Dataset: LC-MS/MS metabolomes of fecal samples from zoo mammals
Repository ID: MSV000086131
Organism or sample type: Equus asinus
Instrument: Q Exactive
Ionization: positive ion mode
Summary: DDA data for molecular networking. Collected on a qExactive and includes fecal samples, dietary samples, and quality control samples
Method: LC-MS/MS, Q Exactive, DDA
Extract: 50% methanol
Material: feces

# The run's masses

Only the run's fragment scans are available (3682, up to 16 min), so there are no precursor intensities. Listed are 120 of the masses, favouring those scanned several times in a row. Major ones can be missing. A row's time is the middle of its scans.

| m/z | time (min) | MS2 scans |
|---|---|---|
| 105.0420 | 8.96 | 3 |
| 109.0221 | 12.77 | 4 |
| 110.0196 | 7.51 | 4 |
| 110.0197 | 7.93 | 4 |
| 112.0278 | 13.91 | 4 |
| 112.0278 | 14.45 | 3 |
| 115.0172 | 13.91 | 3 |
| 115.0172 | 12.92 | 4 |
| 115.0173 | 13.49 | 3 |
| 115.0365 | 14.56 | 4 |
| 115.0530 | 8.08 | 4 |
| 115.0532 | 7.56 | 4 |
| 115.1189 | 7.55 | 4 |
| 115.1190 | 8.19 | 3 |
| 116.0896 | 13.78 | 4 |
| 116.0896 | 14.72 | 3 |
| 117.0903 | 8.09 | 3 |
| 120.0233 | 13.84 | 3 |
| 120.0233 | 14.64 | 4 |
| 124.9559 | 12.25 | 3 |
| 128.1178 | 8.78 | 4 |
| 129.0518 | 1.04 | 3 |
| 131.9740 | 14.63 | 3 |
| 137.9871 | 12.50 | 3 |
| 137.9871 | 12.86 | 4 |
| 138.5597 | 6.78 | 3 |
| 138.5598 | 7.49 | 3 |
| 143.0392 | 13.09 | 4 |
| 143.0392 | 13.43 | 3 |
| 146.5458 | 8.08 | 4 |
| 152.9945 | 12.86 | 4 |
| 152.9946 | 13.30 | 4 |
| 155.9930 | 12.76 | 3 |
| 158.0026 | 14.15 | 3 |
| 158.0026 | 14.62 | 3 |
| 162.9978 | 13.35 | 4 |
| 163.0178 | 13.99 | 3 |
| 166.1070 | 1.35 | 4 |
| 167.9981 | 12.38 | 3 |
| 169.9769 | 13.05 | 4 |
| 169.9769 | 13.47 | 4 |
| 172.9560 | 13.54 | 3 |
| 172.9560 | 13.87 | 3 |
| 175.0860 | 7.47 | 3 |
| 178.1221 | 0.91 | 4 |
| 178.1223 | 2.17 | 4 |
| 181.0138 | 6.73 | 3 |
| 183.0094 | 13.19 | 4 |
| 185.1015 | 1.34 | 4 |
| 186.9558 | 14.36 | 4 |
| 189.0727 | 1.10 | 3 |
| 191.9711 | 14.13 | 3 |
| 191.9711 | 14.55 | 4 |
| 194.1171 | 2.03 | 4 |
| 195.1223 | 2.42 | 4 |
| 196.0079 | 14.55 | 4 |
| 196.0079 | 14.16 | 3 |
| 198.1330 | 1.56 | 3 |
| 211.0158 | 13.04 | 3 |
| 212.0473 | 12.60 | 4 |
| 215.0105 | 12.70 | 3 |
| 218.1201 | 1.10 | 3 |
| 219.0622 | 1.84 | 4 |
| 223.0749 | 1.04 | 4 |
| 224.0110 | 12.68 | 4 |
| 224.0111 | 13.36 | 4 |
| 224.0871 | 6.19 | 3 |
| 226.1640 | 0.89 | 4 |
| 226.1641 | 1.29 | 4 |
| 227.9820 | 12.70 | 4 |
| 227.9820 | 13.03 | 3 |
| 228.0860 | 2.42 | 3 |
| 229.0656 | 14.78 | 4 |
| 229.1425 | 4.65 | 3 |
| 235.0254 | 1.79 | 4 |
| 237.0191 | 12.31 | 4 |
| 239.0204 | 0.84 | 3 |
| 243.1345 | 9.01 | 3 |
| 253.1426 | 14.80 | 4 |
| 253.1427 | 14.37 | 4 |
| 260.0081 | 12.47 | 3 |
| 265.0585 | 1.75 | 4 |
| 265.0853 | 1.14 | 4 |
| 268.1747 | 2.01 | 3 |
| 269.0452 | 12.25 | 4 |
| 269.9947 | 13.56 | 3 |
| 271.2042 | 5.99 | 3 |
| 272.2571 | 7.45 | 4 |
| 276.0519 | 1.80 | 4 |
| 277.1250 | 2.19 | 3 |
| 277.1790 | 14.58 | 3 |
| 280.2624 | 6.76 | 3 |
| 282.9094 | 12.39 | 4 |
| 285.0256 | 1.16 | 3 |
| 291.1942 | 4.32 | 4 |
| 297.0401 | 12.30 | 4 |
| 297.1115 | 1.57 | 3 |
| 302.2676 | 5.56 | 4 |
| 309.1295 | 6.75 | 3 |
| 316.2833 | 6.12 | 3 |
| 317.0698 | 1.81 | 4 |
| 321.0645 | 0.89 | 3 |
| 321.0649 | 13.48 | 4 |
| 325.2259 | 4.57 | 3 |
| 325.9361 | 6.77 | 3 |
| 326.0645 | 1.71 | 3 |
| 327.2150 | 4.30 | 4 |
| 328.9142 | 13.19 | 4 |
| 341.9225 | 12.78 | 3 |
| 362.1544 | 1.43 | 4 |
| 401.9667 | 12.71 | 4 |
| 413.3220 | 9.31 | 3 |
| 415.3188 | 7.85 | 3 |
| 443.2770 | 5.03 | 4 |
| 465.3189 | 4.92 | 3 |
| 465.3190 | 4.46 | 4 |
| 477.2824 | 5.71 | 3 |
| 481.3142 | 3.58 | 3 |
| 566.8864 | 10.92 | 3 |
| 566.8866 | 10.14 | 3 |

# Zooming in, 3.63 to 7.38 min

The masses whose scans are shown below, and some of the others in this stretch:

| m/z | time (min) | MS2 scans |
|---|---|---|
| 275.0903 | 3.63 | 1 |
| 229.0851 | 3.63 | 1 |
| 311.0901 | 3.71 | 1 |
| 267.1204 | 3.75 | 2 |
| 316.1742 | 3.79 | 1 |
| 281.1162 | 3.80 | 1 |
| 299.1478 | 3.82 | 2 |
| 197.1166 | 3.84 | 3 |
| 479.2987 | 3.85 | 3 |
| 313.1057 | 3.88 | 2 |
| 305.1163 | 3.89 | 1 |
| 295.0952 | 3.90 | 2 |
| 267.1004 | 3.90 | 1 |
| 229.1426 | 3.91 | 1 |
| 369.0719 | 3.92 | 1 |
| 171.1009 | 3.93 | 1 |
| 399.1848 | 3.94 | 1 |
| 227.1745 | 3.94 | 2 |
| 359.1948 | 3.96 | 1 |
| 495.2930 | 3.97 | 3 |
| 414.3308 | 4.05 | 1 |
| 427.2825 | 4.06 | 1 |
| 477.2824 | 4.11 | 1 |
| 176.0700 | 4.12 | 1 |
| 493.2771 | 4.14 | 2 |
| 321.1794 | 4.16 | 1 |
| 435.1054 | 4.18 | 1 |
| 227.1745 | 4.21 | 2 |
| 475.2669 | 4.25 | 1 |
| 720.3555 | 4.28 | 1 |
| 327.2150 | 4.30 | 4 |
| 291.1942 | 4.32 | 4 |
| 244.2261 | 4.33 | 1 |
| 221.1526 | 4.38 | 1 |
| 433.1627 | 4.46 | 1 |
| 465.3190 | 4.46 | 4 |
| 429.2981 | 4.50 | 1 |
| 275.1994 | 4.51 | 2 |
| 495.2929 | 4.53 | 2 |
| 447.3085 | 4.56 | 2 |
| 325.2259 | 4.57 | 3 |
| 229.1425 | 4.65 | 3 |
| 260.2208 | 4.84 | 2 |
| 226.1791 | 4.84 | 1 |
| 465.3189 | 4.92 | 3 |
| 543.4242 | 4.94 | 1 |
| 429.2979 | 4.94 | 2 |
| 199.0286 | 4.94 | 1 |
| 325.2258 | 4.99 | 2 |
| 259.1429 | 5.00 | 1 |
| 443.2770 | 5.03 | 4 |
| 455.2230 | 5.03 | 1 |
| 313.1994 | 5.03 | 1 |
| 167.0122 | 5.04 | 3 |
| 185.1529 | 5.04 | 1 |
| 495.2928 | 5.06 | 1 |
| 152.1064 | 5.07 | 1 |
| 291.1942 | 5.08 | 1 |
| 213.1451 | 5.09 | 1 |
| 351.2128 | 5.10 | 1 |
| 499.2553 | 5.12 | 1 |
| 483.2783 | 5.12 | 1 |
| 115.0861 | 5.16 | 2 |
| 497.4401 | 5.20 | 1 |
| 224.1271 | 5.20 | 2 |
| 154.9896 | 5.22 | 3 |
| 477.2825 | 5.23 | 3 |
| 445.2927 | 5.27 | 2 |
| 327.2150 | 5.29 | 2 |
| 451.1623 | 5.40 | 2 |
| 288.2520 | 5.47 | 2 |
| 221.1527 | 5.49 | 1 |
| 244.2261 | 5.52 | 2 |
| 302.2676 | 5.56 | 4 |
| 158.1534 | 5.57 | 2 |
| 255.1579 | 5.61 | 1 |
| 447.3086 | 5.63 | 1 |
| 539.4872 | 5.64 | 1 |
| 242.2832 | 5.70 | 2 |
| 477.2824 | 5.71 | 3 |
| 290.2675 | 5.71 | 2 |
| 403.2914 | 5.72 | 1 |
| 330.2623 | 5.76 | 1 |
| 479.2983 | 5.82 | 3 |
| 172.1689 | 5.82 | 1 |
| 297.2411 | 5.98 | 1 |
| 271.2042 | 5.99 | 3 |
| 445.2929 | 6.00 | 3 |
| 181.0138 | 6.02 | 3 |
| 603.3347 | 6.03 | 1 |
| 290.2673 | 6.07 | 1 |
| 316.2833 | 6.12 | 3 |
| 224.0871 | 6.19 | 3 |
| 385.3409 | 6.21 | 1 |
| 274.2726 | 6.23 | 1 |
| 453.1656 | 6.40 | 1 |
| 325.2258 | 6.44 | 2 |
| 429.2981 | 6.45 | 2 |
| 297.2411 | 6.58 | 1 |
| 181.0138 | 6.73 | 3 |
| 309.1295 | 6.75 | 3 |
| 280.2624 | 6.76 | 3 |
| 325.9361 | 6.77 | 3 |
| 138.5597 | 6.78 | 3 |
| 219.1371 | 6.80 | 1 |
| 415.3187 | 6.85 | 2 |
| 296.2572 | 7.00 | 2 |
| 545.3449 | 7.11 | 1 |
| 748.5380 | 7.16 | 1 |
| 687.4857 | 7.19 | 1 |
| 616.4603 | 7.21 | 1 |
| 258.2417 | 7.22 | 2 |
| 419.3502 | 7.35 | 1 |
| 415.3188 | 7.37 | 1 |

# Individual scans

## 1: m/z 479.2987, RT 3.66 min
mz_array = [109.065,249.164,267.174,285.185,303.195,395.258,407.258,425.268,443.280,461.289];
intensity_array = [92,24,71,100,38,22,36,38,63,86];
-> Composition C27H43O7+; not identified further. (p = 1.00).
Peak assignments:
  109.065 = C7H9O+
  249.164 = C19H21+
  285.185 = C19H25O2+
  303.195 = C19H27O3+
  395.258 = C26H35O3+
  407.258 = C27H35O3+
  425.268 = C27H37O4+ (loss of 3 H2O)
  443.280 = C27H39O5+ (loss of 2 H2O)
  461.289 = C27H41O6+ (loss of H2O)

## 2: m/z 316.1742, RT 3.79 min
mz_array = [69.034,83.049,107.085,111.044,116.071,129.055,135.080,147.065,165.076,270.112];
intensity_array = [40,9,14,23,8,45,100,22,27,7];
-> C15H26NO6+; most likely C15H22O6 as [M+NH4]+. No structure assigned. (p = 0.95).
Peak assignments:
  69.034 = C4H5O+
  83.049 = C5H7O+
  107.085 = C8H11+
  111.044 = C6H7O2+
  129.055 = C6H9O3+
  135.080 = C9H11O+
  147.065 = C6H11O4+
  165.076 = C6H13O5+

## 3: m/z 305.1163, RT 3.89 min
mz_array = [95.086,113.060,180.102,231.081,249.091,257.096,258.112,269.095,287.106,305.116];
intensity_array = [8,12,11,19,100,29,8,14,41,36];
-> The ion is best explained as C20H17O3+.
Peak assignments:
  113.060 = C6H9O2+
  231.081 = C17H11O+ (loss of C3H6O2)
  249.091 = C17H13O2+ (loss of C3H4O)
  257.096 = C19H13O+ (loss of CH4O2)
  269.095 = C20H13O+ (loss of 2 H2O)
  287.106 = C20H15O2+ (loss of H2O)
  305.116 = C20H17O3+ precursor

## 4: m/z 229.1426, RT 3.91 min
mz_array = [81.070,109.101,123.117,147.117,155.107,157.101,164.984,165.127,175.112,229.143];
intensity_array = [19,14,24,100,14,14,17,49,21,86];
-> [M+H]+ of C12H20O4. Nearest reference: FA 12:2;O2; the fit is partial.
Peak assignments:
  81.070 = C6H9+
  109.101 = C8H13+
  123.117 = C9H15+
  147.117 = C11H15+
  157.101 = C12H13+
  165.127 = C11H17O+ (loss of CH2O2 + H2O)
  175.112 = C12H15O+ (loss of 3 H2O)
  229.143 = C12H21O4+ precursor

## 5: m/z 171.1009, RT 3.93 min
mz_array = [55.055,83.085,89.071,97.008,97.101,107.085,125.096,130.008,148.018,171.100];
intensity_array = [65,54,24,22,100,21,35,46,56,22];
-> Composition C9H15O3+; not identified further. (p = 1.00).
Peak assignments:
  55.055 = C4H7+
  83.085 = C6H11+ (loss of C3H4O3)
  97.101 = C7H13+ (loss of C2H2O3)
  107.085 = C8H11+ (loss of CH2O2 + H2O)
  125.096 = C8H13O+ (loss of CH2O2)
  171.100 = C9H15O3+ precursor

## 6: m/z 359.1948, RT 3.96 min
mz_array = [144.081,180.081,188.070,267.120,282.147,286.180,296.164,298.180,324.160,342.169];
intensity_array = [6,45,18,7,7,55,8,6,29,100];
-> C20H27N2O4+; most likely C20H26N2O4 as [M+H]+. No structure assigned. (p = 0.73).
Possible structures for C20H26N2O4 [M+H]+ (probability):
  O=C(O)CCCCCCCC1NC(C(=O)O)Cc2c1[nH]c1ccccc21 (in silico) (0.15)
  not listed (0.85)
Peak assignments:
  144.081 = C10H10N+
  180.081 = C13H10N+
  188.070 = C11H10NO2+
  286.180 = C18H24NO2+ (loss of C2H3NO2)
  296.164 = C19H22NO2+ (loss of CH5NO2)
  298.180 = C19H24NO2+ (loss of CH3NO2)
  324.160 = C20H22NO3+ (loss of H2O + NH3)
  342.169 = C20H24NO4+ (loss of NH3)

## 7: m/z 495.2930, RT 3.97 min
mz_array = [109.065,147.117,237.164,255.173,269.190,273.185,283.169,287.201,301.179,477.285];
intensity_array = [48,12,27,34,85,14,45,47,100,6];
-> C27H43O8+; most likely C27H42O8 as [M+H]+. No structure assigned. (p = 0.73).
Peak assignments:
  109.065 = C7H9O+
  147.117 = C11H15+
  237.164 = C18H21+
  269.190 = C19H25O+
  273.185 = C18H25O2+
  287.201 = C19H27O2+
  301.179 = C19H25O3+
  477.285 = C27H41O7+ (loss of H2O)

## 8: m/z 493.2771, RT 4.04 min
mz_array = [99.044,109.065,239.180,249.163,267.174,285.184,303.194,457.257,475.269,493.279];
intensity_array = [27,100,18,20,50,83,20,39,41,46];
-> Composition C27H41O8+; not identified further. A better scan would help confirm this. (p = 0.90).
Peak assignments:
  99.044 = C5H7O2+
  109.065 = C7H9O+
  239.180 = C18H23+
  249.163 = C19H21+
  267.174 = C19H23O+
  285.184 = C19H25O2+
  457.257 = C27H37O6+ (loss of 2 H2O)
  475.269 = C27H39O7+ (loss of H2O)
  493.279 = C27H41O8+ precursor

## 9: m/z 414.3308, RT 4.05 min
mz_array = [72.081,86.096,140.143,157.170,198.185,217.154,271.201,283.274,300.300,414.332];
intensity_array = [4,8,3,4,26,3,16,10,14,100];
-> C22H44N3O4+; most likely C22H43N3O4 as [M+H]+. No structure assigned. (p = 0.97).
Peak assignments:
  72.081 = C4H10N+
  86.096 = C5H12N+
  140.143 = C9H18N+
  157.170 = C9H21N2+
  198.185 = C12H24NO+
  217.154 = C10H21N2O3+
  271.201 = C14H27N2O3+
  283.274 = C17H35N2O+
  300.300 = C17H38N3O+
  414.332 = C22H44N3O4+ precursor

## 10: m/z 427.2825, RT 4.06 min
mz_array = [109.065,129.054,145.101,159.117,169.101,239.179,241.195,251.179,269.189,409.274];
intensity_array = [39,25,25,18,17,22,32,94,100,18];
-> Composition C27H39O4+; not identified further. (p = 0.99).
Peak assignments:
  109.065 = C7H9O+
  129.054 = C6H9O3+
  145.101 = C11H13+
  159.117 = C12H15+
  169.101 = C13H13+
  239.179 = C18H23+
  241.195 = C18H25+
  251.179 = C19H23+
  269.189 = C19H25O+
  409.274 = C27H37O3+ (loss of H2O)

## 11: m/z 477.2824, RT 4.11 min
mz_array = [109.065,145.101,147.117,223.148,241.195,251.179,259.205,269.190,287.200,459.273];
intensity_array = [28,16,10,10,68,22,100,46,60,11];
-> Tentative composition C27H41O7+. (p = 0.89).
Peak assignments:
  109.065 = C7H9O+
  145.101 = C11H13+
  147.117 = C11H15+
  223.148 = C17H19+
  241.195 = C18H25+
  251.179 = C19H23+
  259.205 = C18H27O+
  269.190 = C19H25O+
  287.200 = C19H27O2+
  459.273 = C27H39O6+ (loss of H2O)

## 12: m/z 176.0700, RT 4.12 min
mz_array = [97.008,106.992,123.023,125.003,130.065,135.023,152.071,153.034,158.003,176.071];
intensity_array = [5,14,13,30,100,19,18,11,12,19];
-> Composition C10H10NO2+; not identified further. (p = 0.94).
Peak assignments:
  130.065 = C9H8N+ (loss of CH2O2)
  176.071 = C10H10NO2+ precursor

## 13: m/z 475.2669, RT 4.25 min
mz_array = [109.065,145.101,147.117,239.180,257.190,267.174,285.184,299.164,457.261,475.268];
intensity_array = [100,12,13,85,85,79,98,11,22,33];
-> Tentative composition C27H39O7+. (p = 0.78).
Peak assignments:
  109.065 = C7H9O+
  145.101 = C11H13+
  147.117 = C11H15+
  239.180 = C18H23+
  257.190 = C18H25O+
  267.174 = C19H23O+
  285.184 = C19H25O2+
  299.164 = C19H23O3+
  475.268 = C27H39O7+ precursor

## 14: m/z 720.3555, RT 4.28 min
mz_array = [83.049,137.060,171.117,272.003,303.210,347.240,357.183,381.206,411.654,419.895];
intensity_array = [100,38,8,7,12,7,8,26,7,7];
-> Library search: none. Formula: undetermined. By mass alone: 171.117 C13H15+, 137.060 C8H9O2+, 83.049 C5H7O+.

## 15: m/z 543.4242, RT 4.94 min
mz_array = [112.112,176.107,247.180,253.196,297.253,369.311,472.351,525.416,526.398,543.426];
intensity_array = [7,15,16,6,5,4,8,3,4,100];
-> Tentative composition C32H55N4O3+. (p = 0.64).
Peak assignments:
  112.112 = C7H14N+
  176.107 = C11H14NO+
  247.180 = C15H23N2O+
  297.253 = C17H33N2O2+
  369.311 = C21H41N2O3+
  525.416 = C32H53N4O2+ (loss of H2O)
  526.398 = C32H52N3O3+ (loss of NH3)
  543.426 = C32H55N4O3+ precursor

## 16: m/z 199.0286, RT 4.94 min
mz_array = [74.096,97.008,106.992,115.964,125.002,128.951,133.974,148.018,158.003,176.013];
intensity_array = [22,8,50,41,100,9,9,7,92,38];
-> Reads as inorganic or metal-containing ion. A better scan would help confirm this. (p = 0.78)

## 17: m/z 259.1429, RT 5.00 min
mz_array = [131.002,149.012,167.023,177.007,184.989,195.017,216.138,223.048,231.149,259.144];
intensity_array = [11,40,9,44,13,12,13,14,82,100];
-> Tentative composition C15H19N2O2+.

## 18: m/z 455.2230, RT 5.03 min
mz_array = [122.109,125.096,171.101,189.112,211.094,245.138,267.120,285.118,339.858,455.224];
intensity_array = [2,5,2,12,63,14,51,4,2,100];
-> Tentative composition C21H36NaO9+.
Peak assignments:
  125.096 = C8H13O+
  189.112 = C9H17O4+
  211.094 = C9H16NaO4+
  245.138 = C12H21O5+
  267.120 = C12H20NaO5+
  285.118 = C10H21O9+
  455.224 = C21H36NaO9+ precursor

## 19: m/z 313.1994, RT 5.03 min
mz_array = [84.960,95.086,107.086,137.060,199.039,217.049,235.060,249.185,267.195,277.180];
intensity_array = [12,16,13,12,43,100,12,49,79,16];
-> Tentative composition C17H29O5+. (p = 0.84).
Peak assignments:
  95.086 = C7H11+
  107.086 = C8H11+
  137.060 = C8H9O2+
  249.185 = C16H25O2+ (loss of CH2O2 + H2O)
  267.195 = C16H27O3+ (loss of CH2O2)
  277.180 = C17H25O3+ (loss of 2 H2O)

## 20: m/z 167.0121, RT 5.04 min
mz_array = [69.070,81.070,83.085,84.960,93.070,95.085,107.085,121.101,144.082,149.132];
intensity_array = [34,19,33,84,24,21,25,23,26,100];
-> Reads as inorganic or metal-containing ion. A better scan would help confirm this. (p = 0.78)

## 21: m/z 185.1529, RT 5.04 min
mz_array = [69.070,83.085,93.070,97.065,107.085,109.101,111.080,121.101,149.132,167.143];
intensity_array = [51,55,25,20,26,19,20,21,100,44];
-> [M+H]+ of C11H20O2; probably delta-Undecalactone, CCCCCCC1CCCC(=O)O1 or a near isomer. (p = 0.73).
Possible structures (probability):
  delta-Undecalactone, CCCCCCC1CCCC(=O)O1 as [M+H]+ (0.12)
  3S-hydroxy-undecanoic acid, CCCCCCCCC(O)CC(=O)O as [M+H-H2O]+ (0.05)
  gamma-Undecalactone, CCCCCCCC1CCC(=O)O1 as [M+H]+ (0.05)
  CCCCCCC1(C)CCC(=O)O1 as [M+H]+ (0.04)
  not listed (0.74)
Peak assignments:
  69.070 = C5H9+
  83.085 = C6H11+
  93.070 = C7H9+
  97.065 = C6H9O+ (loss of C5H12O)
  107.085 = C8H11+
  109.101 = C8H13+ (loss of C3H8O2)
  111.080 = C7H11O+ (loss of C4H10O)
  121.101 = C9H13+
  149.132 = C11H17+ (loss of 2 H2O)
  167.143 = C11H19O+ (loss of H2O)

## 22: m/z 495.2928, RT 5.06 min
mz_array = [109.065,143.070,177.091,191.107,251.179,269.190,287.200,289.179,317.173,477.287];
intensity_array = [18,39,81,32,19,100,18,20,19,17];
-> Tentative composition C27H43O8+. (p = 0.80).
Peak assignments:
  109.065 = C7H9O+
  143.070 = C7H11O3+
  177.091 = C11H13O2+
  191.107 = C12H15O2+
  251.179 = C19H23+
  269.190 = C19H25O+
  287.200 = C19H27O2+
  289.179 = C18H25O3+

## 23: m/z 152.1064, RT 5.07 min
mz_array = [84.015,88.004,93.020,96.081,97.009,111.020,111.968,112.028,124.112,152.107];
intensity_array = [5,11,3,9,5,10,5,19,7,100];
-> Tentative composition C9H14NO+. This spectrum alone may not be enough to confirm it.

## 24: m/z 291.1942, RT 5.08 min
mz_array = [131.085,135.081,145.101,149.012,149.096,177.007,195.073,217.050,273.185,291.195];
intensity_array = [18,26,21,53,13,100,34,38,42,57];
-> Composition C18H27O3+; not identified further. A better scan would help confirm this.

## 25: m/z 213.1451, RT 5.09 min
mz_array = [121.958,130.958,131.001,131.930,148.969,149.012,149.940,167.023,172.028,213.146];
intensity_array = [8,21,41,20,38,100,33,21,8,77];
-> Reads as inorganic or metal-containing ion. A better scan would help confirm this. (p = 0.74)

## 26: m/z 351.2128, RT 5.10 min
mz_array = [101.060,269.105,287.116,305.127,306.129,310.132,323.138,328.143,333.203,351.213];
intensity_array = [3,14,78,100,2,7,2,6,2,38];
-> Tentative composition C18H32NaO5+. A better scan would help confirm this. Some main peaks are unassigned, so the spectrum may be mixed.

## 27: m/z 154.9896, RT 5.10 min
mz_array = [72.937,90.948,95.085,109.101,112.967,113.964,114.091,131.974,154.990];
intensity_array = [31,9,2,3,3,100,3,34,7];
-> Reads as inorganic or metal-containing ion. (p = 0.80)

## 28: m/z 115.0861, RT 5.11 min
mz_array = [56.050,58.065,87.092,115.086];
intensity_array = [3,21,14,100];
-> Tentatively 1,3-Dimethyl-2-imidazolidinone, CN1CCN(C)C1=O (C5H10N2O, [M+H]+). (p = 0.68).
Possible structures for C5H10N2O [M+H]+ (probability):
  1,3-Dimethyl-2-imidazolidinone, CN1CCN(C)C1=O (0.68)
  1-methylpiperazin-2-one, CN1CCNCC1=O (0.07)
  not listed (0.25)
Peak assignments:
  56.050 = C3H6N+ (loss of C2H5NO)
  58.065 = C3H8N+ (loss of C2H3NO)
  87.092 = C4H11N2+ (loss of CO)
  115.086 = C5H11N2O+ precursor

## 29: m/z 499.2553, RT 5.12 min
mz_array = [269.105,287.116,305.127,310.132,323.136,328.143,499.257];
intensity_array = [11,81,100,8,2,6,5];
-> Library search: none. Tentative formulas, best first: C29H36N2NaO4+, score 0.17.

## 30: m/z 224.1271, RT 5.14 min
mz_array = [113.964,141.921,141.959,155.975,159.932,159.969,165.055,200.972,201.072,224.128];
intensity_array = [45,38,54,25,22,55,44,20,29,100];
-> Tentative composition C12H18NO3+. This spectrum alone may not be enough to confirm it. Some main peaks are unassigned, so the spectrum may be mixed.

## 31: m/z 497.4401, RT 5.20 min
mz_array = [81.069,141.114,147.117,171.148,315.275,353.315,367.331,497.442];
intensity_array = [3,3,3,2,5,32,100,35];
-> Tentative composition C28H57N4O3+. (p = 0.51).
Peak assignments:
  315.275 = C16H35N4O2+
  353.315 = C21H41N2O2+
  367.331 = C22H43N2O2+
  497.442 = C28H57N4O3+ precursor

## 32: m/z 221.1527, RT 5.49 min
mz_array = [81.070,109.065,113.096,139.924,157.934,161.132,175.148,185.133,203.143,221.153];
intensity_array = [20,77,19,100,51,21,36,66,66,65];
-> Composition C14H21O2+; not identified further. A better scan would help confirm this. (p = 0.97).
Peak assignments:
  81.070 = C6H9+
  109.065 = C7H9O+
  113.096 = C7H13O+
  161.132 = C12H17+ (loss of C2H4O2)
  175.148 = C13H19+ (loss of CH2O2)
  185.133 = C14H17+ (loss of 2 H2O)
  203.143 = C14H19O+ (loss of H2O)
  221.153 = C14H21O2+ precursor

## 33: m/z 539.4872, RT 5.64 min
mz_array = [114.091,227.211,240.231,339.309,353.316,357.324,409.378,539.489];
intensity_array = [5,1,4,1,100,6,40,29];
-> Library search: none. Tentative formulas, best first: C31H63N4O3+, score 0.62. The first would be C31H62N4O3 as [M+H]+. Under C31H63N4O3+: peaks explained: 409.378 C25H49N2O2+, 353.316 C21H41N2O2+, 240.231 C15H30NO+, 114.091 C6H12NO+.

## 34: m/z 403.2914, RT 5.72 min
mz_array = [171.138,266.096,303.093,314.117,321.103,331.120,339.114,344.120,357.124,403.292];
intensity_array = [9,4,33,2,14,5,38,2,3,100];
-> Tentative composition C22H40N2NaO3+. Another ion of the same compound would help confirm this.

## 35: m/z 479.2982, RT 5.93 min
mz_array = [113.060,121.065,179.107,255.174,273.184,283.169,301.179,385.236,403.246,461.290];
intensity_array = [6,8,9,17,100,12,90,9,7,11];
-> C27H43O7+; most likely C27H42O7 as [M+H]+. No structure assigned. (p = 0.74).
Peak assignments:
  113.060 = C6H9O2+
  121.065 = C8H9O+
  179.107 = C11H15O2+
  255.174 = C18H23O+
  273.184 = C18H25O2+
  301.179 = C19H25O3+
  461.290 = C27H41O6+ (loss of H2O)

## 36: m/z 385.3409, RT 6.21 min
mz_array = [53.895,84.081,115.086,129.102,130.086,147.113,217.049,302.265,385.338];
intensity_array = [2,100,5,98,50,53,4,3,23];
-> [M+H]+ of C22H44N2O3; probably Lys-C16:0, CCCCCCCCCCCCCCCC(=O)NC(CCCCN)C(=O)O or a near isomer. (p = 0.76).
Peak assignments:
  84.081 = C5H10N+
  115.086 = C5H11N2O+
  129.102 = C6H13N2O+
  130.086 = C6H12NO2+
  147.113 = C6H15N2O2+
  385.338 = C22H45N2O3+ precursor

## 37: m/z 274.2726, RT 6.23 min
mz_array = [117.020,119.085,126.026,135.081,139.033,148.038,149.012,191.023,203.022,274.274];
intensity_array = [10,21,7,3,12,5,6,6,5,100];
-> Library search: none. Formula: undetermined.

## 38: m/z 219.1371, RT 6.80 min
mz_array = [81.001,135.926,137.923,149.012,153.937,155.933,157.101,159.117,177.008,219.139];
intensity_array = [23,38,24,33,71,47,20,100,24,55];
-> Composition C14H19O2+; not identified further.

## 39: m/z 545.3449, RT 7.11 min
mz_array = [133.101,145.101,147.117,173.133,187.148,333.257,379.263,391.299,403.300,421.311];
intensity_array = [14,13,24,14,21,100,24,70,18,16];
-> C32H49O7+; most likely C32H48O7 as [M+H]+. No structure assigned. (p = 0.84).
Peak assignments:
  133.101 = C10H13+
  145.101 = C11H13+
  147.117 = C11H15+
  173.133 = C13H17+
  187.148 = C14H19+
  333.257 = C25H33+
  379.263 = C26H35O2+
  391.299 = C28H39O+
  403.300 = C29H39O+
  421.311 = C29H41O2+

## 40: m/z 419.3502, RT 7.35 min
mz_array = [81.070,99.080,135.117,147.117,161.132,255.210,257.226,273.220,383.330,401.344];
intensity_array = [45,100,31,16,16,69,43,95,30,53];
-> C27H47O3+; most likely C27H46O3 as [M+H]+. No structure assigned. (p = 0.82). Class: Steroids and steroid derivatives.
Peak assignments:
  81.070 = C6H9+
  99.080 = C6H11O+
  135.117 = C10H15+
  147.117 = C11H15+
  161.132 = C12H17+
  257.226 = C19H29+
  383.330 = C27H43O+ (loss of 2 H2O)

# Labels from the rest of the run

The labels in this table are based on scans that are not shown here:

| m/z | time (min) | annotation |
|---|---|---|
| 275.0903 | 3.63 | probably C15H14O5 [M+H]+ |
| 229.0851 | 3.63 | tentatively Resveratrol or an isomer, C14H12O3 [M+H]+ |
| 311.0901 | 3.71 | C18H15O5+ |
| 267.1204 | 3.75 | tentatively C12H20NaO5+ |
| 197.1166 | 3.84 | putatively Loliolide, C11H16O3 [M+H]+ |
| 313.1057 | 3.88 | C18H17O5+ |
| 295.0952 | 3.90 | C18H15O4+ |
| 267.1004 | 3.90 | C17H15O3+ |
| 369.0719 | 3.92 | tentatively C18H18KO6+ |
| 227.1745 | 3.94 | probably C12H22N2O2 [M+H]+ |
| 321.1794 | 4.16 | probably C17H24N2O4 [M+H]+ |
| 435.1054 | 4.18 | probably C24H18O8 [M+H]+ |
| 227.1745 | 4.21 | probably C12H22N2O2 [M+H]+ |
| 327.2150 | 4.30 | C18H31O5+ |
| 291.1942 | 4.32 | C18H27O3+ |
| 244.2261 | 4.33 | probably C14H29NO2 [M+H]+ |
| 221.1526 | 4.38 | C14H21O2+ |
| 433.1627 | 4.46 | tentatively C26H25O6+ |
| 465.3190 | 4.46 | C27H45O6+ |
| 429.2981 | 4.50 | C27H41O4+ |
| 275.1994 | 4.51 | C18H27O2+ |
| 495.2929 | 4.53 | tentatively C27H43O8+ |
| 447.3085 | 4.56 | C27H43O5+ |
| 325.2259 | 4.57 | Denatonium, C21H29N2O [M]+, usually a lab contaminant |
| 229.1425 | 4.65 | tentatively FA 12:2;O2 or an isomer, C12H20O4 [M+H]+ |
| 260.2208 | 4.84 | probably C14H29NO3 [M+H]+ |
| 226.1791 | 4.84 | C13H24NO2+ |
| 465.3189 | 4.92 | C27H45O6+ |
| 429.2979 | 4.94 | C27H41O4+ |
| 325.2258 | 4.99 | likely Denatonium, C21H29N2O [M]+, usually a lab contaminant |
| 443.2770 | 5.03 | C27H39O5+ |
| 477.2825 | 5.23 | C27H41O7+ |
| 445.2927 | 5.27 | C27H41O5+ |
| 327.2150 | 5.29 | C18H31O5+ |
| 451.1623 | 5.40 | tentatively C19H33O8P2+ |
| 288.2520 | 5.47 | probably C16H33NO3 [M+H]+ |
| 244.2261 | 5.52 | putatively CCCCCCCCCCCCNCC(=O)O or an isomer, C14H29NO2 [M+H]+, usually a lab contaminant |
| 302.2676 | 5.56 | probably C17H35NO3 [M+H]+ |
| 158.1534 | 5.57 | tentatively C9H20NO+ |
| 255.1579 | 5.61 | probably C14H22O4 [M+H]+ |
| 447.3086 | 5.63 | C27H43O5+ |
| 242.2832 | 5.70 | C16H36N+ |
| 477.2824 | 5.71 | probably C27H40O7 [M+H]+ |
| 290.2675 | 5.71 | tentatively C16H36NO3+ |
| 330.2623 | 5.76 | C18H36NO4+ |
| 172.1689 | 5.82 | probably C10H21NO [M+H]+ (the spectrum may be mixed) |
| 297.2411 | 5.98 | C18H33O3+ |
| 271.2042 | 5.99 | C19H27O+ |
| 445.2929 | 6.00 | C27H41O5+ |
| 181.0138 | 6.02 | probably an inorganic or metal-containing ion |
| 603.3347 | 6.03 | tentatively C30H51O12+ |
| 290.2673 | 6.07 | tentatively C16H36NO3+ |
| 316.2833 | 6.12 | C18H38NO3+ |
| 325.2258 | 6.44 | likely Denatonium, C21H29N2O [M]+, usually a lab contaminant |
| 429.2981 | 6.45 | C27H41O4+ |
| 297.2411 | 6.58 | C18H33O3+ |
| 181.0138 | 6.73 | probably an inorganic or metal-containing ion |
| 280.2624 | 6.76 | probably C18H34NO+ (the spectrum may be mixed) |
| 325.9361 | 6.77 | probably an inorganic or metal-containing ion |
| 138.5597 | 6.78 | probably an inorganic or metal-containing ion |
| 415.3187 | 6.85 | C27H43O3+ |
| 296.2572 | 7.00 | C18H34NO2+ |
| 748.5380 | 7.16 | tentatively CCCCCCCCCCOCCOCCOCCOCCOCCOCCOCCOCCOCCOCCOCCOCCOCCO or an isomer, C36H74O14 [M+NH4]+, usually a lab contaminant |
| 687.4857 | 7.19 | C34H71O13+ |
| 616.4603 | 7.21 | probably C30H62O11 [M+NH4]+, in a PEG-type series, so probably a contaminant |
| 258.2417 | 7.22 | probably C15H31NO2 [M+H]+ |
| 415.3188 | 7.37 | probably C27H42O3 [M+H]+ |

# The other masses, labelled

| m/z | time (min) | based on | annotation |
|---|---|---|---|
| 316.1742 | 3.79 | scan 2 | probably C15H22O6 [M+NH4]+ |
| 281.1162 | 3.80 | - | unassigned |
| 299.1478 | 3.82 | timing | probably [M+H]+ of the molecule that gives 316.1742 (C15H22O6) |
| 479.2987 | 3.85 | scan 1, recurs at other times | C27H43O7+ (perhaps background, or a peak's tail) |
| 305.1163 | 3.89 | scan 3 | C20H17O3+ |
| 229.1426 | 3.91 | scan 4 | tentatively FA 12:2;O2 or an isomer, C12H20O4 [M+H]+ |
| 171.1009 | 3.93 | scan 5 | C9H15O3+ |
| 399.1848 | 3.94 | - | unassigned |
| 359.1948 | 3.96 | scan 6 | probably C20H26N2O4 [M+H]+ |
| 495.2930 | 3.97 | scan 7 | probably C27H42O8 [M+H]+ |
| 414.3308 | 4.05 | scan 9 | probably C22H43N3O4 [M+H]+ |
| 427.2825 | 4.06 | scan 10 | C27H39O4+ |
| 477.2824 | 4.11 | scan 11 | tentatively C27H41O7+ |
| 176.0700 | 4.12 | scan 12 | C10H10NO2+ |
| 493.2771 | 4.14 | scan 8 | probably C27H41O8+ |
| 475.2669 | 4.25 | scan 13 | tentatively C27H39O7+ |
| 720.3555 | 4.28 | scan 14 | unassigned |
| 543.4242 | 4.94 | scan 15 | tentatively C32H55N4O3+ |
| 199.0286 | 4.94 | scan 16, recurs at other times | probably an inorganic or metal-containing ion (perhaps background, or a peak's tail) |
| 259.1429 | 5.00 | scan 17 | tentatively C15H19N2O2+ |
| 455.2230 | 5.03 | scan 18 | tentatively C21H36NaO9+ |
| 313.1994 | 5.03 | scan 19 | tentatively C17H29O5+ |
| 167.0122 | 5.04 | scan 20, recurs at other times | probably an inorganic or metal-containing ion (perhaps background, or a peak's tail) |
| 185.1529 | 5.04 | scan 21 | likely delta-Undecalactone or an isomer, C11H20O2 [M+H]+ |
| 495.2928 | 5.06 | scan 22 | tentatively C27H43O8+ |
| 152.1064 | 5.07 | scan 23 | tentatively C9H14NO+ |
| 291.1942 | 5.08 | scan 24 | probably C18H27O3+ |
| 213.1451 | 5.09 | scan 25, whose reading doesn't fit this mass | unassigned |
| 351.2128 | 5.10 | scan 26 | tentatively C18H32NaO5+ (the spectrum may be mixed) |
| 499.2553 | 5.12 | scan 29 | unassigned |
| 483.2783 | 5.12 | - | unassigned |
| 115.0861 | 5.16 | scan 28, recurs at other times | tentatively 1,3-Dimethyl-2-imidazolidinone, C5H10N2O [M+H]+ (perhaps background, or a peak's tail) |
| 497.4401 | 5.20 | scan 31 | tentatively C28H57N4O3+ |
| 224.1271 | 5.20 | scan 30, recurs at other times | tentatively C12H18NO3+ (the spectrum may be mixed) (perhaps background, or a peak's tail) |
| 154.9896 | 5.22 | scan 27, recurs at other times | probably an inorganic or metal-containing ion (perhaps background, or a peak's tail) |
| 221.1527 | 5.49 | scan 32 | probably C14H21O2+ |
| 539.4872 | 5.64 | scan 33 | unassigned |
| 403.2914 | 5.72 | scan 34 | tentatively C22H40N2NaO3+ |
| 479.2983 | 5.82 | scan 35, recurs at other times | probably C27H42O7 [M+H]+ (perhaps background, or a peak's tail) |
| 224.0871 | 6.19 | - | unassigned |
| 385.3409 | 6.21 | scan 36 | likely Lys-C16:0 or an isomer, C22H44N2O3 [M+H]+ |
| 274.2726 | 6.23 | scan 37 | unassigned |
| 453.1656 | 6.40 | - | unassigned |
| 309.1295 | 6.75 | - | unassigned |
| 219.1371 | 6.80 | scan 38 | probably C14H19O2+ |
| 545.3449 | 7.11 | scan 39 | probably C32H48O7 [M+H]+ |
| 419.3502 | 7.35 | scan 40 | probably C27H46O3 [M+H]+ |

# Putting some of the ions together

- At 3.79 min, 2 masses probably come from one molecule, C15H22O6: 316.1742 [M+NH4]+ and 299.1478 [M+H]+.